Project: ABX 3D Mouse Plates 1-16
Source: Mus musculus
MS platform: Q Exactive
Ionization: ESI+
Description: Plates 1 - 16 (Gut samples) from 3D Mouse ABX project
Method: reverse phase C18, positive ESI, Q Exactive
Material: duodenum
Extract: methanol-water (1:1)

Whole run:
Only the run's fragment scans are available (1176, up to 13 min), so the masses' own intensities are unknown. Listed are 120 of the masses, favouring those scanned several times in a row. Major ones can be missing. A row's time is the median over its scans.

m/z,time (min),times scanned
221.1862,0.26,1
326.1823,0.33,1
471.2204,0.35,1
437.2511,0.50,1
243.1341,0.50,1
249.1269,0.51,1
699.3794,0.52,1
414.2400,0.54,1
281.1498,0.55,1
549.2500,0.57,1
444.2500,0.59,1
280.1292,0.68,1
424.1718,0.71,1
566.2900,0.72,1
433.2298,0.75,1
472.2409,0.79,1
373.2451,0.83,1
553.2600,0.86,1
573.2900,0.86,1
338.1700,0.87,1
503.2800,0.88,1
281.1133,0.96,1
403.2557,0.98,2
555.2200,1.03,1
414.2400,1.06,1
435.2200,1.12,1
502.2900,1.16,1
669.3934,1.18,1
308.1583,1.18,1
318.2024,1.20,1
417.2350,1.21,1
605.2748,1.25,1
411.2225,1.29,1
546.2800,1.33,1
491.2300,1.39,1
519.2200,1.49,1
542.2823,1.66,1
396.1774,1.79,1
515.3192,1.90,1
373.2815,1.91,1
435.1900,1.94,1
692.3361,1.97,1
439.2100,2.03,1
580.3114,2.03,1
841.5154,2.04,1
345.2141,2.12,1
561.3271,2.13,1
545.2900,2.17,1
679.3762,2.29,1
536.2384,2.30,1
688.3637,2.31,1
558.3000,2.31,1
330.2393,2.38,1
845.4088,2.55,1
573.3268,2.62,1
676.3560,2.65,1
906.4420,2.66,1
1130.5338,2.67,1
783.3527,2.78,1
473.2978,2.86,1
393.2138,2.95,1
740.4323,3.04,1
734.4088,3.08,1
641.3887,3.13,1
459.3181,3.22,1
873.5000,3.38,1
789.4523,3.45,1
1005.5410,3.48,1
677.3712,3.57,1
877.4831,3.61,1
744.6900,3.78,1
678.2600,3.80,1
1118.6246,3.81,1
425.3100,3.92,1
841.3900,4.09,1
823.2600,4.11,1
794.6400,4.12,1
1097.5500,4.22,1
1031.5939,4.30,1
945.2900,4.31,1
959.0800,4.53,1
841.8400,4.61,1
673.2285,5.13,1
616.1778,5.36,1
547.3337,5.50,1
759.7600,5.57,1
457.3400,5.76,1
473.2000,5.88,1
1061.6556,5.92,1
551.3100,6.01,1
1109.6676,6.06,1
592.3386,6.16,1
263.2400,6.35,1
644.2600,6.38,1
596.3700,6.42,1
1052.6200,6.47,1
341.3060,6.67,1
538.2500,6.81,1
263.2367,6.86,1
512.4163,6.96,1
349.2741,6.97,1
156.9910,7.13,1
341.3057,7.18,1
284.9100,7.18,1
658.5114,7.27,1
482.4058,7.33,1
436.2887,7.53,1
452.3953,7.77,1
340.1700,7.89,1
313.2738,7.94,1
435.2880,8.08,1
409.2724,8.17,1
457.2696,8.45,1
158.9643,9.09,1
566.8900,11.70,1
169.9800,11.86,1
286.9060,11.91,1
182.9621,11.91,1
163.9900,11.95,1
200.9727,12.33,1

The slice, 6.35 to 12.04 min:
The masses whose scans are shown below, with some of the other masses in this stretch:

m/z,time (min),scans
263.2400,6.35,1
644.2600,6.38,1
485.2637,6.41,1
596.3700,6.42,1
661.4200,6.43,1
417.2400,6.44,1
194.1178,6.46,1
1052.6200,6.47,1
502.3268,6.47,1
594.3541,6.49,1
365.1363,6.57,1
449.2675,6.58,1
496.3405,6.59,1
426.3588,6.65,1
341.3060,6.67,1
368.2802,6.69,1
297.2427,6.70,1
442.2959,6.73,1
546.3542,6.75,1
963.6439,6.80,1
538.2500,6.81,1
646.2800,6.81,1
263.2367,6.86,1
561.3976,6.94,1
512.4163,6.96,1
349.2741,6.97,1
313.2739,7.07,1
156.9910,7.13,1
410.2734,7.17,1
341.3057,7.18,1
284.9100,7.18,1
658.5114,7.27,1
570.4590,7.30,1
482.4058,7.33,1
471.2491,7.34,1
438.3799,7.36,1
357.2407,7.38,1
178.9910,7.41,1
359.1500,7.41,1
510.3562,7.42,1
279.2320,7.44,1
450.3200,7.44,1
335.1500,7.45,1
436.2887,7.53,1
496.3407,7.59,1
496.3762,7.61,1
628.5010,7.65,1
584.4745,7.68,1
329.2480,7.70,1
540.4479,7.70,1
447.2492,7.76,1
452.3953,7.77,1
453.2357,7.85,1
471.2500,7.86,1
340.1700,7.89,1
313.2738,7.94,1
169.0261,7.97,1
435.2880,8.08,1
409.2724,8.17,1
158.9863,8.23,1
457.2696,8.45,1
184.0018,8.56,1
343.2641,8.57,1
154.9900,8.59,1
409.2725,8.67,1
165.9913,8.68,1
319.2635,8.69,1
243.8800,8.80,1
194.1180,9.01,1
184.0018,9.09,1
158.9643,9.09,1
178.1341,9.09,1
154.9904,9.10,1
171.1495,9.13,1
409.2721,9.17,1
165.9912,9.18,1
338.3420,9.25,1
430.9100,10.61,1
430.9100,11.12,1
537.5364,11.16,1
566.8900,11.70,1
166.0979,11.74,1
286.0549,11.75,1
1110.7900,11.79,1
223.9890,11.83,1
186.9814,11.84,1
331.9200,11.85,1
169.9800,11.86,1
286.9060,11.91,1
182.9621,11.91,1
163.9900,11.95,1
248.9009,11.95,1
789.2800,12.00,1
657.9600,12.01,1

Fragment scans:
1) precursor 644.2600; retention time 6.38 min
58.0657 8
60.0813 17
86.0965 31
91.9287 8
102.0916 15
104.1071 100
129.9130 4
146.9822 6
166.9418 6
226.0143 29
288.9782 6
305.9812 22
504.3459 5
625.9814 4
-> Candidate ion formulas, none certain: C31H44NNaO10P+ 0.27. Small ions: 104.1071 C5H14NO+, 102.0916 C5H12NO+, 86.0965 C5H12N+, 60.0813 C3H10N+, 58.0657 C3H8N+.

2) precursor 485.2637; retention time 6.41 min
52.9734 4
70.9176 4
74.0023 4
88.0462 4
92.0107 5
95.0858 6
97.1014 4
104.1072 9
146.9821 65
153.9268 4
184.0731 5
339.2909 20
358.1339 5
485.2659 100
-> Ion formula probably C23H43NaO7P+. This ion alone may not settle the call. (p = 0.72).
Peaks:
- 95.0858: C7H11+
- 97.1014: C7H13+
- 146.9821: C2H5NaO4P+
- 339.2909: C21H39O3+
- 485.2659: C23H43NaO7P+ (precursor)

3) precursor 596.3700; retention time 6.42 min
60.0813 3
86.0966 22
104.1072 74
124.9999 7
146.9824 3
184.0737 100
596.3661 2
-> Tentatively the lipid LPC 24:6 (C32H54NO7P, [M+H]+). (p = 0.58).
Peaks:
- 86.0966: C5H12N+
- 104.1072: C5H14NO+
- 124.9999: C2H6O4P+
- 184.0737: C5H15NO4P+
- 596.3661: C32H55NO7P+ (precursor)

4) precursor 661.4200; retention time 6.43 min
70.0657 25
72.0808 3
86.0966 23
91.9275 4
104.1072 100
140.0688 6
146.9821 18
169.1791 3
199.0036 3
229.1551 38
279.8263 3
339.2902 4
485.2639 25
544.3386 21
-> Small ions: 104.1072 C5H14NO+, 86.0966 C5H12N+, 70.0657 C4H8N+.

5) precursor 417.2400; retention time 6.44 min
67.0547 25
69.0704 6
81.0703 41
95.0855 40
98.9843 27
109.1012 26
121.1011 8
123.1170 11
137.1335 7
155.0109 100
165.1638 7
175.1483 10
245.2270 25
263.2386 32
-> Ion formula probably C21H38O6P+. (p = 0.64).
Peaks:
- 67.0547: C5H7+
- 69.0704: C5H9+
- 81.0703: C6H9+
- 95.0855: C7H11+
- 98.9843: H4O4P+
- 109.1012: C8H13+
- 121.1011: C9H13+
- 123.1170: C9H15+
- 137.1335: C10H17+
- 155.0109: C3H8O5P+
- 165.1638: C12H21+
- 175.1483: C13H19+
- 245.2270: C18H29+
Ranked candidates for C21H37O6P [M+H]+:
- CPA(18:2(9Z,12Z)/0:0), CCCCCC=CCC=CCCCCCCCC(=O)OCC1COP(=O)(O)O1, p=0.43
- other, p=0.57

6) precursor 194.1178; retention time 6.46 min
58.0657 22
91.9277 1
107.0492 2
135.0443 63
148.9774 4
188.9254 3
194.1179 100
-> [M]+ of C11H16NO2; best candidate, uncertain: (4-carboxyphenyl)methyl-trimethylazanium, C[N+](C)(C)Cc1ccc(C(=O)O)cc1. (p = 0.57).
Peaks:
- 58.0657: C3H8N+
- 135.0443: C8H7O2+ loss of C3H9N
- 194.1179: C11H16NO2+ (precursor)
Ranked candidates for C11H16NO2 [M]+:
- (4-carboxyphenyl)methyl-trimethylazanium, C[N+](C)(C)Cc1ccc(C(=O)O)cc1, p=0.57
- (3-carboxyphenyl)methyl-trimethylazanium, C[N+](C)(C)Cc1cccc(C(=O)O)c1, p=0.06
- other, p=0.37

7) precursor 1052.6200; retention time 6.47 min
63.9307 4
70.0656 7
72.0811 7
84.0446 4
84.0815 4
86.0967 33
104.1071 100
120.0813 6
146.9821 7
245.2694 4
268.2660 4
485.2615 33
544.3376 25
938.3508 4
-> Small ions: 120.0813 C8H10N+, 104.1071 C5H14NO+, 86.0967 C5H12N+, 72.0811 C4H10N+, 70.0656 C4H8N+.

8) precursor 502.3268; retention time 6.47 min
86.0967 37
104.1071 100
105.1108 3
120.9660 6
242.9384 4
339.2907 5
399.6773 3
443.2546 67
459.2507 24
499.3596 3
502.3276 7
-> Ion C24H50NNaO6P+, likely [M+Na]+ of C24H50NO6P; structure open. (p = 0.98). Class: Glycerophospholipids.
Peaks:
- 86.0967: C5H12N+
- 104.1071: C5H14NO+
- 339.2907: C21H39O3+
- 443.2546: C21H41NaO6P+ loss of C3H9N
- 502.3276: C24H50NNaO6P+ (precursor)

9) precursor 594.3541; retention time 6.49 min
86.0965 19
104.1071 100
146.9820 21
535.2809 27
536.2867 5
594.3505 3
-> Tentatively the lipid LPC 22:4 (C30H54NO7P, [M+Na]+). (p = 0.62).
Peaks:
- 86.0965: C5H12N+
- 104.1071: C5H14NO+
- 146.9820: C2H5NaO4P+
- 535.2809: C27H45NaO7P+ loss of C3H9N
- 594.3505: C30H54NNaO7P+ (precursor)

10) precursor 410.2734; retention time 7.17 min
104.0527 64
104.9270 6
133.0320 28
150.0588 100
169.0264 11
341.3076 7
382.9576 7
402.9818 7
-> Ion C23H40NO3S+, likely [M+H]+ of C23H39NO3S; structure open. (p = 0.96). Class: Carboxylic acids and derivatives.
Peaks:
- 104.0527: C4H10NS+
- 133.0320: C5H9O2S+
- 150.0588: C5H12NO2S+

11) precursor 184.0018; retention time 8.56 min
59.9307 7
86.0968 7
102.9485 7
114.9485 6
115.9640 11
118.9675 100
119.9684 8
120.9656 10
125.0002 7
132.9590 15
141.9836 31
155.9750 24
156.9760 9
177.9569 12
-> Reads as inorganic or metal-containing ion. (p = 0.80)

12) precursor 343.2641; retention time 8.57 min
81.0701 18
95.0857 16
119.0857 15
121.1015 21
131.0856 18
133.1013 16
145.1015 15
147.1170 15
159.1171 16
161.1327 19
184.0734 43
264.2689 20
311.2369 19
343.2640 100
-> Small ions: 161.1327 C12H17+, 159.1171 C12H15+, 147.1170 C11H15+, 145.1015 C11H13+, 133.1013 C10H13+, 131.0856 C10H11+, 121.1015 C9H13+, 119.0857 C9H11+, 95.0857 C7H11+, 81.0701 C6H9+.

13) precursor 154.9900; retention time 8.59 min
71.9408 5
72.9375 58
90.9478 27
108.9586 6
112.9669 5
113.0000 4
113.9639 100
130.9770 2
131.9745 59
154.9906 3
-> Reads as inorganic or metal-containing ion. (p = 0.80)

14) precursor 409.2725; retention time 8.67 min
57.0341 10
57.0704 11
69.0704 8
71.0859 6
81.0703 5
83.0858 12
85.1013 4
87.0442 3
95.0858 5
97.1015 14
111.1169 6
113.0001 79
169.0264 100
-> Ion C20H42O6P+, likely [M+H]+ of C20H41O6P; structure open. (p = 0.90).
Peaks:
- 57.0341: C3H5O+
- 57.0704: C4H9+
- 69.0704: C5H9+
- 71.0859: C5H11+
- 81.0703: C6H9+
- 83.0858: C6H11+
- 85.1013: C6H13+
- 95.0858: C7H11+
- 97.1015: C7H13+
- 111.1169: C8H15+
- 113.0001: CH6O4P+
- 169.0264: C4H10O5P+
Ranked candidates for C20H41O6P [M+H]+:
- CCCCCCCCCCCCCCCC1OCC(COP(=O)(O)OC)O1 (in silico), p=0.19
- other, p=0.81

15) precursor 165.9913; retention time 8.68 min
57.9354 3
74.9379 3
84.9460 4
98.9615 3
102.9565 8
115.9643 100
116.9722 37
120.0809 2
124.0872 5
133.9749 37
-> Reads as inorganic or metal-containing ion. (p = 0.80)

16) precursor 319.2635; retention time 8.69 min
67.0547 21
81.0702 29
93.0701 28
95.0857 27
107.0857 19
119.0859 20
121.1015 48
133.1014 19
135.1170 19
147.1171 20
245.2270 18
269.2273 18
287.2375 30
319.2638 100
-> Tentatively the lipid FA 20:3;O methyl ester (C21H36O3, [M+H-H2O]+). (p = 0.74).
Peaks:
- 67.0547: C5H7+
- 81.0702: C6H9+
- 93.0701: C7H9+
- 95.0857: C7H11+
- 107.0857: C8H11+
- 119.0859: C9H11+
- 121.1015: C9H13+
- 133.1014: C10H13+
- 135.1170: C10H15+
- 147.1171: C11H15+
- 245.2270: C18H29+ loss of C3H6O2
- 269.2273: C20H29+
- 287.2375: C20H31O+ loss of CH4O
- 319.2638: C21H35O2+ (precursor)

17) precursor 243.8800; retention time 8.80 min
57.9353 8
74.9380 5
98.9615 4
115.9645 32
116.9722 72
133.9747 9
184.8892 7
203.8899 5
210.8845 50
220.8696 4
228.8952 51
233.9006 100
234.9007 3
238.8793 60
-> Reads as inorganic or metal-containing ion. (p = 0.80)

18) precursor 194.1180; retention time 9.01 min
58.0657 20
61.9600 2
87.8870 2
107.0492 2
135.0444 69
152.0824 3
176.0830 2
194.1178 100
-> [M]+ of C11H16NO2; best candidate, uncertain: (4-carboxyphenyl)methyl-trimethylazanium, C[N+](C)(C)Cc1ccc(C(=O)O)cc1. (p = 0.58).
Peaks:
- 58.0657: C3H8N+
- 135.0444: C8H7O2+ loss of C3H9N
- 194.1178: C11H16NO2+ (precursor)
Ranked candidates for C11H16NO2 [M]+:
- (4-carboxyphenyl)methyl-trimethylazanium, C[N+](C)(C)Cc1ccc(C(=O)O)cc1, p=0.58
- (3-carboxyphenyl)methyl-trimethylazanium, C[N+](C)(C)Cc1cccc(C(=O)O)c1, p=0.06
- other, p=0.36

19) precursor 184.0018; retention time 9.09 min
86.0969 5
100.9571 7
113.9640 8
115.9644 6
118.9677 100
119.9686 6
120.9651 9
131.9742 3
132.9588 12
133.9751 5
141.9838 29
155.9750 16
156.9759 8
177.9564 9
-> Reads as inorganic or metal-containing ion. (p = 0.80)

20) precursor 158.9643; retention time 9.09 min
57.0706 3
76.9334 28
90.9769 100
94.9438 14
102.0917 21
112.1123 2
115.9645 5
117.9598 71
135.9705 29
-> Reads as salt cluster ion. (p = 0.80)

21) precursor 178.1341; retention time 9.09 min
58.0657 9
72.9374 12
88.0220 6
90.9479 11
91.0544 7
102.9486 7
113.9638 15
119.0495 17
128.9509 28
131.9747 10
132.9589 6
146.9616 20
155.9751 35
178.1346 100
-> Reads as inorganic or metal-containing ion. (p = 0.80)

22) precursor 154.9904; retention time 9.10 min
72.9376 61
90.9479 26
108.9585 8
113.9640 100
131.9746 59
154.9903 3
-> Reads as inorganic or metal-containing ion. (p = 0.80)

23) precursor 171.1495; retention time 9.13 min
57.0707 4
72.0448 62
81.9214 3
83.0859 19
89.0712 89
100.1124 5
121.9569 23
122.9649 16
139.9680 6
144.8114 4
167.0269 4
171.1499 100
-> [M+H]+ of C9H18N2O; best candidate, uncertain: 3-Cyclohexyl-1,1-dimethylurea, CN(C)C(=O)NC1CCCCC1. (p = 0.52).
Peaks:
- 57.0707: C4H9+
- 72.0448: C3H6NO+ loss of C6H13N
- 83.0859: C6H11+ loss of C3H8N2O
- 89.0712: C3H9N2O+ loss of C6H10
- 100.1124: C6H14N+ loss of C3H5NO
- 171.1499: C9H19N2O+ (precursor)
Ranked candidates for C9H18N2O [M+H]+:
- 3-Cyclohexyl-1,1-dimethylurea, CN(C)C(=O)NC1CCCCC1, p=0.52
- other, p=0.48

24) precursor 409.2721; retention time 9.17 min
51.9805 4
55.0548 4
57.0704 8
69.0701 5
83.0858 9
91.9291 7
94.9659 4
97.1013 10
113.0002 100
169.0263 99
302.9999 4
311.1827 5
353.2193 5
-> Ion C20H42O6P+, likely [M+H]+ of C20H41O6P; structure open. (p = 0.88).
Peaks:
- 55.0548: C4H7+
- 57.0704: C4H9+
- 69.0701: C5H9+
- 83.0858: C6H11+
- 97.1013: C7H13+
- 113.0002: CH6O4P+
- 169.0263: C4H10O5P+
Ranked candidates for C20H41O6P [M+H]+:
- CCCCCCCCCCCCCCCC1OCC(COP(=O)(O)OC)O1 (in silico), p=0.19
- other, p=0.81

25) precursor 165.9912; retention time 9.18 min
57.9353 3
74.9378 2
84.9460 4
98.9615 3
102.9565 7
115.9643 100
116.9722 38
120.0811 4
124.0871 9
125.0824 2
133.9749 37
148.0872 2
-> Reads as inorganic or metal-containing ion. (p = 0.80)

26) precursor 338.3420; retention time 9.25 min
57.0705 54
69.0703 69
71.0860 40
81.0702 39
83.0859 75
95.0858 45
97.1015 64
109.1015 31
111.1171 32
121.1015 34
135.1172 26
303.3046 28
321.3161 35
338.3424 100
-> Ion C22H44NO+, likely [M+H]+ of C22H43NO; structure open. (p = 0.95). Class: Fatty Acyls.
Peaks:
- 57.0705: C4H9+
- 69.0703: C5H9+
- 71.0860: C5H11+
- 81.0702: C6H9+
- 83.0859: C6H11+
- 95.0858: C7H11+
- 97.1015: C7H13+
- 109.1015: C8H13+
- 111.1171: C8H15+
- 121.1015: C9H13+
- 135.1172: C10H15+
- 303.3046: C22H39+ loss of H2O + NH3
- 321.3161: C22H41O+ loss of NH3
- 338.3424: C22H44NO+ (precursor)

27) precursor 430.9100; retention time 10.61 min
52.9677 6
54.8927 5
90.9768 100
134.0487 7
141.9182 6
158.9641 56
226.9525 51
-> Reads as salt cluster ion. (p = 0.80)

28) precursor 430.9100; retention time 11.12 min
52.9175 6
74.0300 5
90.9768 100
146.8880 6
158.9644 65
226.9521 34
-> Reads as salt cluster ion. (p = 0.80)

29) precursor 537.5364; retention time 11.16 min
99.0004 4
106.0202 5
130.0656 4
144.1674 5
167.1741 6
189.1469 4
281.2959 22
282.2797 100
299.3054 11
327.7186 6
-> [M+H]+ of C34H68N2O2; a weak lead is N-[2-(hexadecanoylamino)ethyl]hexadecanamide, CCCCCCCCCCCCCCCC(=O)NCCNC(=O)CCCCCCCCCCCCCCC or something close to it. (p = 0.54). Class: Fatty Acyls.
Peaks:
- 281.2959: C18H37N2+
- 282.2797: C18H36NO+
- 299.3054: C18H39N2O+

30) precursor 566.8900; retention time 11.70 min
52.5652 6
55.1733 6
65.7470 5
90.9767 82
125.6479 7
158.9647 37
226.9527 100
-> Reads as salt cluster ion. (p = 0.80)

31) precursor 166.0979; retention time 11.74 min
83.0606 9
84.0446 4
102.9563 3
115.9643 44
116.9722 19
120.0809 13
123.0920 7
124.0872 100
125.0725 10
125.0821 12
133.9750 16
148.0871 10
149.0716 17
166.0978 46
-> Ion C8H12N3O+, likely [M+H]+ of C8H11N3O; structure open. This scan alone may not settle the call. (p = 0.91).
Peaks:
- 83.0606: C4H7N2+ loss of C4H5NO
- 84.0446: C4H6NO+ loss of C4H6N2
- 123.0920: C7H11N2+ loss of HNCO
- 124.0872: C6H10N3+ loss of C2H2O
- 148.0871: C8H10N3+ loss of H2O
- 149.0716: C8H9N2O+ loss of NH3
- 166.0978: C8H12N3O+ (precursor)

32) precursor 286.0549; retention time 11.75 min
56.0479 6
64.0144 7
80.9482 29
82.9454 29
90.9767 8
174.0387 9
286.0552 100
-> Reads as inorganic or metal-containing ion. (p = 0.65)

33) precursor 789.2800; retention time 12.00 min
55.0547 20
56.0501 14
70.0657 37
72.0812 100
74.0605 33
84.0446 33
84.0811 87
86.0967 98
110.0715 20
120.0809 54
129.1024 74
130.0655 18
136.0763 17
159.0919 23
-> Small ions: 159.0919 C10H11N2+, 136.0763 C8H10NO+, 130.0655 C9H8N+, 120.0809 C8H10N+, 110.0715 C5H8N3+, 86.0967 C5H12N+, 84.0811 C5H10N+, 84.0446 C4H6NO+, 74.0605 C3H8NO+, 72.0812 C4H10N+, 70.0657 C4H8N+, 56.0501 C3H6N+, 55.0547 C4H7+.

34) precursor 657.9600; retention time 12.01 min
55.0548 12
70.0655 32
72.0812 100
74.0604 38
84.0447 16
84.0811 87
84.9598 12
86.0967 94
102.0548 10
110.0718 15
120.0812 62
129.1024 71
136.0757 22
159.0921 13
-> Small ions: 159.0921 C10H11N2+, 136.0757 C8H10NO+, 120.0812 C8H10N+, 102.0548 C4H8NO2+, 86.0967 C5H12N+, 84.0811 C5H10N+, 84.0447 C4H6NO+, 74.0604 C3H8NO+, 72.0812 C4H10N+, 70.0655 C4H8N+, 55.0548 C4H7+.

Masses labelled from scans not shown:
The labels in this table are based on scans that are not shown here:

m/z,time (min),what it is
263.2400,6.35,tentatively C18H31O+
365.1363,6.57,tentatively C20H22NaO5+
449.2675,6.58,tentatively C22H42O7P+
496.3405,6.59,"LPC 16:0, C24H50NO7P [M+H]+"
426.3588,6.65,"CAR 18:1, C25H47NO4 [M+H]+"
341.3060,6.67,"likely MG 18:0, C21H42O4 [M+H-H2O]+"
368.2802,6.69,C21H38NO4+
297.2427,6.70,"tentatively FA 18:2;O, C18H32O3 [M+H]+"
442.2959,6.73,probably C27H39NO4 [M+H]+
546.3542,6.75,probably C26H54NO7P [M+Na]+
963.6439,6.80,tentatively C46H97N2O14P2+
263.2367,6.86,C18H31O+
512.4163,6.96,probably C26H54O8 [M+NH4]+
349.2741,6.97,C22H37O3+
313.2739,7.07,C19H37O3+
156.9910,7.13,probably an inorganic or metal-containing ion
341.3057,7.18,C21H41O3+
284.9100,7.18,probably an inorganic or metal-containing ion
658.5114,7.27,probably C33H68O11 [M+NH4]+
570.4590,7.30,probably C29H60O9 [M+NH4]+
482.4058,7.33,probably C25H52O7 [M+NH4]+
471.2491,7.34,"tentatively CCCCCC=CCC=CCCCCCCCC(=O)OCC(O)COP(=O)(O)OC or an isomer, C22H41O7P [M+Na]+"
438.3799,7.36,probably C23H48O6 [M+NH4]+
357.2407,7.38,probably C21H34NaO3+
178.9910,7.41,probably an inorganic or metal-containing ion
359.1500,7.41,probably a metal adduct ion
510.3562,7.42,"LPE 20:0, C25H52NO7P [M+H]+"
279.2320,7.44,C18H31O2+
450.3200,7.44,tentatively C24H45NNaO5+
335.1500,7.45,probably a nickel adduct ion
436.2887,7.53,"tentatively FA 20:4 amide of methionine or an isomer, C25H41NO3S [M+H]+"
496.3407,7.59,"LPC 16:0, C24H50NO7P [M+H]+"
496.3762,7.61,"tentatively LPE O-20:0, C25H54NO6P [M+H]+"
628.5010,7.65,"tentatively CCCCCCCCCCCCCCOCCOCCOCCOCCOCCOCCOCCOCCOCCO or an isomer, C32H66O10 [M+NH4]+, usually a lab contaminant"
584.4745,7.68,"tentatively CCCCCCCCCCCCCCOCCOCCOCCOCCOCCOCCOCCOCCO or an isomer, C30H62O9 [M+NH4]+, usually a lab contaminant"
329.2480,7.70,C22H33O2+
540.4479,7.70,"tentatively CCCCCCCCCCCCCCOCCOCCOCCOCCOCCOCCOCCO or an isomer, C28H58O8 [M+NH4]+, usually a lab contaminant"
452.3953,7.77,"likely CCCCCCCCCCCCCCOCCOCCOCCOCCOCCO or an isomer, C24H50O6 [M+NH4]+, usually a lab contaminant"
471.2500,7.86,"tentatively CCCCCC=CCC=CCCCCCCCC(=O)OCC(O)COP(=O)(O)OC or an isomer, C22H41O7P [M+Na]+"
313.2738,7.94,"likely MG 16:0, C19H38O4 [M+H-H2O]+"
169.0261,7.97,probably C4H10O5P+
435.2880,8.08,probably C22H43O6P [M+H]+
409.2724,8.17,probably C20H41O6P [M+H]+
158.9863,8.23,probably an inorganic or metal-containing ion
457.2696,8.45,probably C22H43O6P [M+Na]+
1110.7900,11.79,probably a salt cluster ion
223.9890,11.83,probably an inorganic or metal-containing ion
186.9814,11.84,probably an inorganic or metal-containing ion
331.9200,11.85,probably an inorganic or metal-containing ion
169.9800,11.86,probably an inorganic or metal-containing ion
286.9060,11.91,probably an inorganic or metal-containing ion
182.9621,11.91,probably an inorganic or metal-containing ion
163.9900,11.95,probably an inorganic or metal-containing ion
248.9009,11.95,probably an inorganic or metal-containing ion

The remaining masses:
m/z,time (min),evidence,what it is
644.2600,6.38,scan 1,unknown
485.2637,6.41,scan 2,tentatively C23H43NaO7P+
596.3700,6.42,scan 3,"tentatively LPC 24:6, C32H54NO7P [M+H]+"
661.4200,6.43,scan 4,unknown
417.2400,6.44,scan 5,tentatively C21H38O6P+
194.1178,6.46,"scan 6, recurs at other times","tentatively (4-carboxyphenyl)methyl-trimethylazanium, C11H16NO2 [M]+, usually a lab contaminant (perhaps background, or a peak's tail)"
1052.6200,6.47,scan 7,unknown
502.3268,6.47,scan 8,probably C24H50NO6P [M+Na]+
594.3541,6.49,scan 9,"tentatively LPC 22:4, C30H54NO7P [M+Na]+"
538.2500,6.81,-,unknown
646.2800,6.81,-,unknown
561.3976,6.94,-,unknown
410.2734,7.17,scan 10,probably C23H39NO3S [M+H]+
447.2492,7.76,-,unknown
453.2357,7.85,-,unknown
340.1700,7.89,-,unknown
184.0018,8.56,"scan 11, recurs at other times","probably an inorganic or metal-containing ion (perhaps background, or a peak's tail)"
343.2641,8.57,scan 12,unknown
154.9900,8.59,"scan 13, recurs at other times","probably an inorganic or metal-containing ion (perhaps background, or a peak's tail)"
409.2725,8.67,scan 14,probably C20H41O6P [M+H]+
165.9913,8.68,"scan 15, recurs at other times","probably an inorganic or metal-containing ion (perhaps background, or a peak's tail)"
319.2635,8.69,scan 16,"tentatively FA 20:3;O methyl ester, C21H36O3 [M+H-H2O]+"
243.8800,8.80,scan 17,probably an inorganic or metal-containing ion
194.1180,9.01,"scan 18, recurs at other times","tentatively (4-carboxyphenyl)methyl-trimethylazanium, C11H16NO2 [M]+, usually a lab contaminant (perhaps background, or a peak's tail)"
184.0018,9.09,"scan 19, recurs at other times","probably an inorganic or metal-containing ion (perhaps background, or a peak's tail)"
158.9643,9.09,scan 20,probably a salt cluster ion
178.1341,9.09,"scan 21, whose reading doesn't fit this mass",unknown
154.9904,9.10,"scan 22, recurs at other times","probably an inorganic or metal-containing ion (perhaps background, or a peak's tail)"
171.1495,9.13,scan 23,"tentatively 3-Cyclohexyl-1,1-dimethylurea, C9H18N2O [M+H]+"
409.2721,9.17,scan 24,probably C20H41O6P [M+H]+
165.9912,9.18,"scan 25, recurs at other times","probably an inorganic or metal-containing ion (perhaps background, or a peak's tail)"
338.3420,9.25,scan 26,probably C22H43NO [M+H]+
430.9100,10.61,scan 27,probably a salt cluster ion
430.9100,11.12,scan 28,probably a salt cluster ion
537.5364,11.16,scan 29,"tentatively N-[2-(hexadecanoylamino)ethyl]hexadecanamide or an isomer, C34H68N2O2 [M+H]+, usually a lab contaminant"
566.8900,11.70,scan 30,probably a salt cluster ion
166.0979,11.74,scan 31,probably C8H11N3O [M+H]+
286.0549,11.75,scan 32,probably an inorganic or metal-containing ion
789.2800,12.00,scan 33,unknown
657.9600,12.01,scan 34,unknown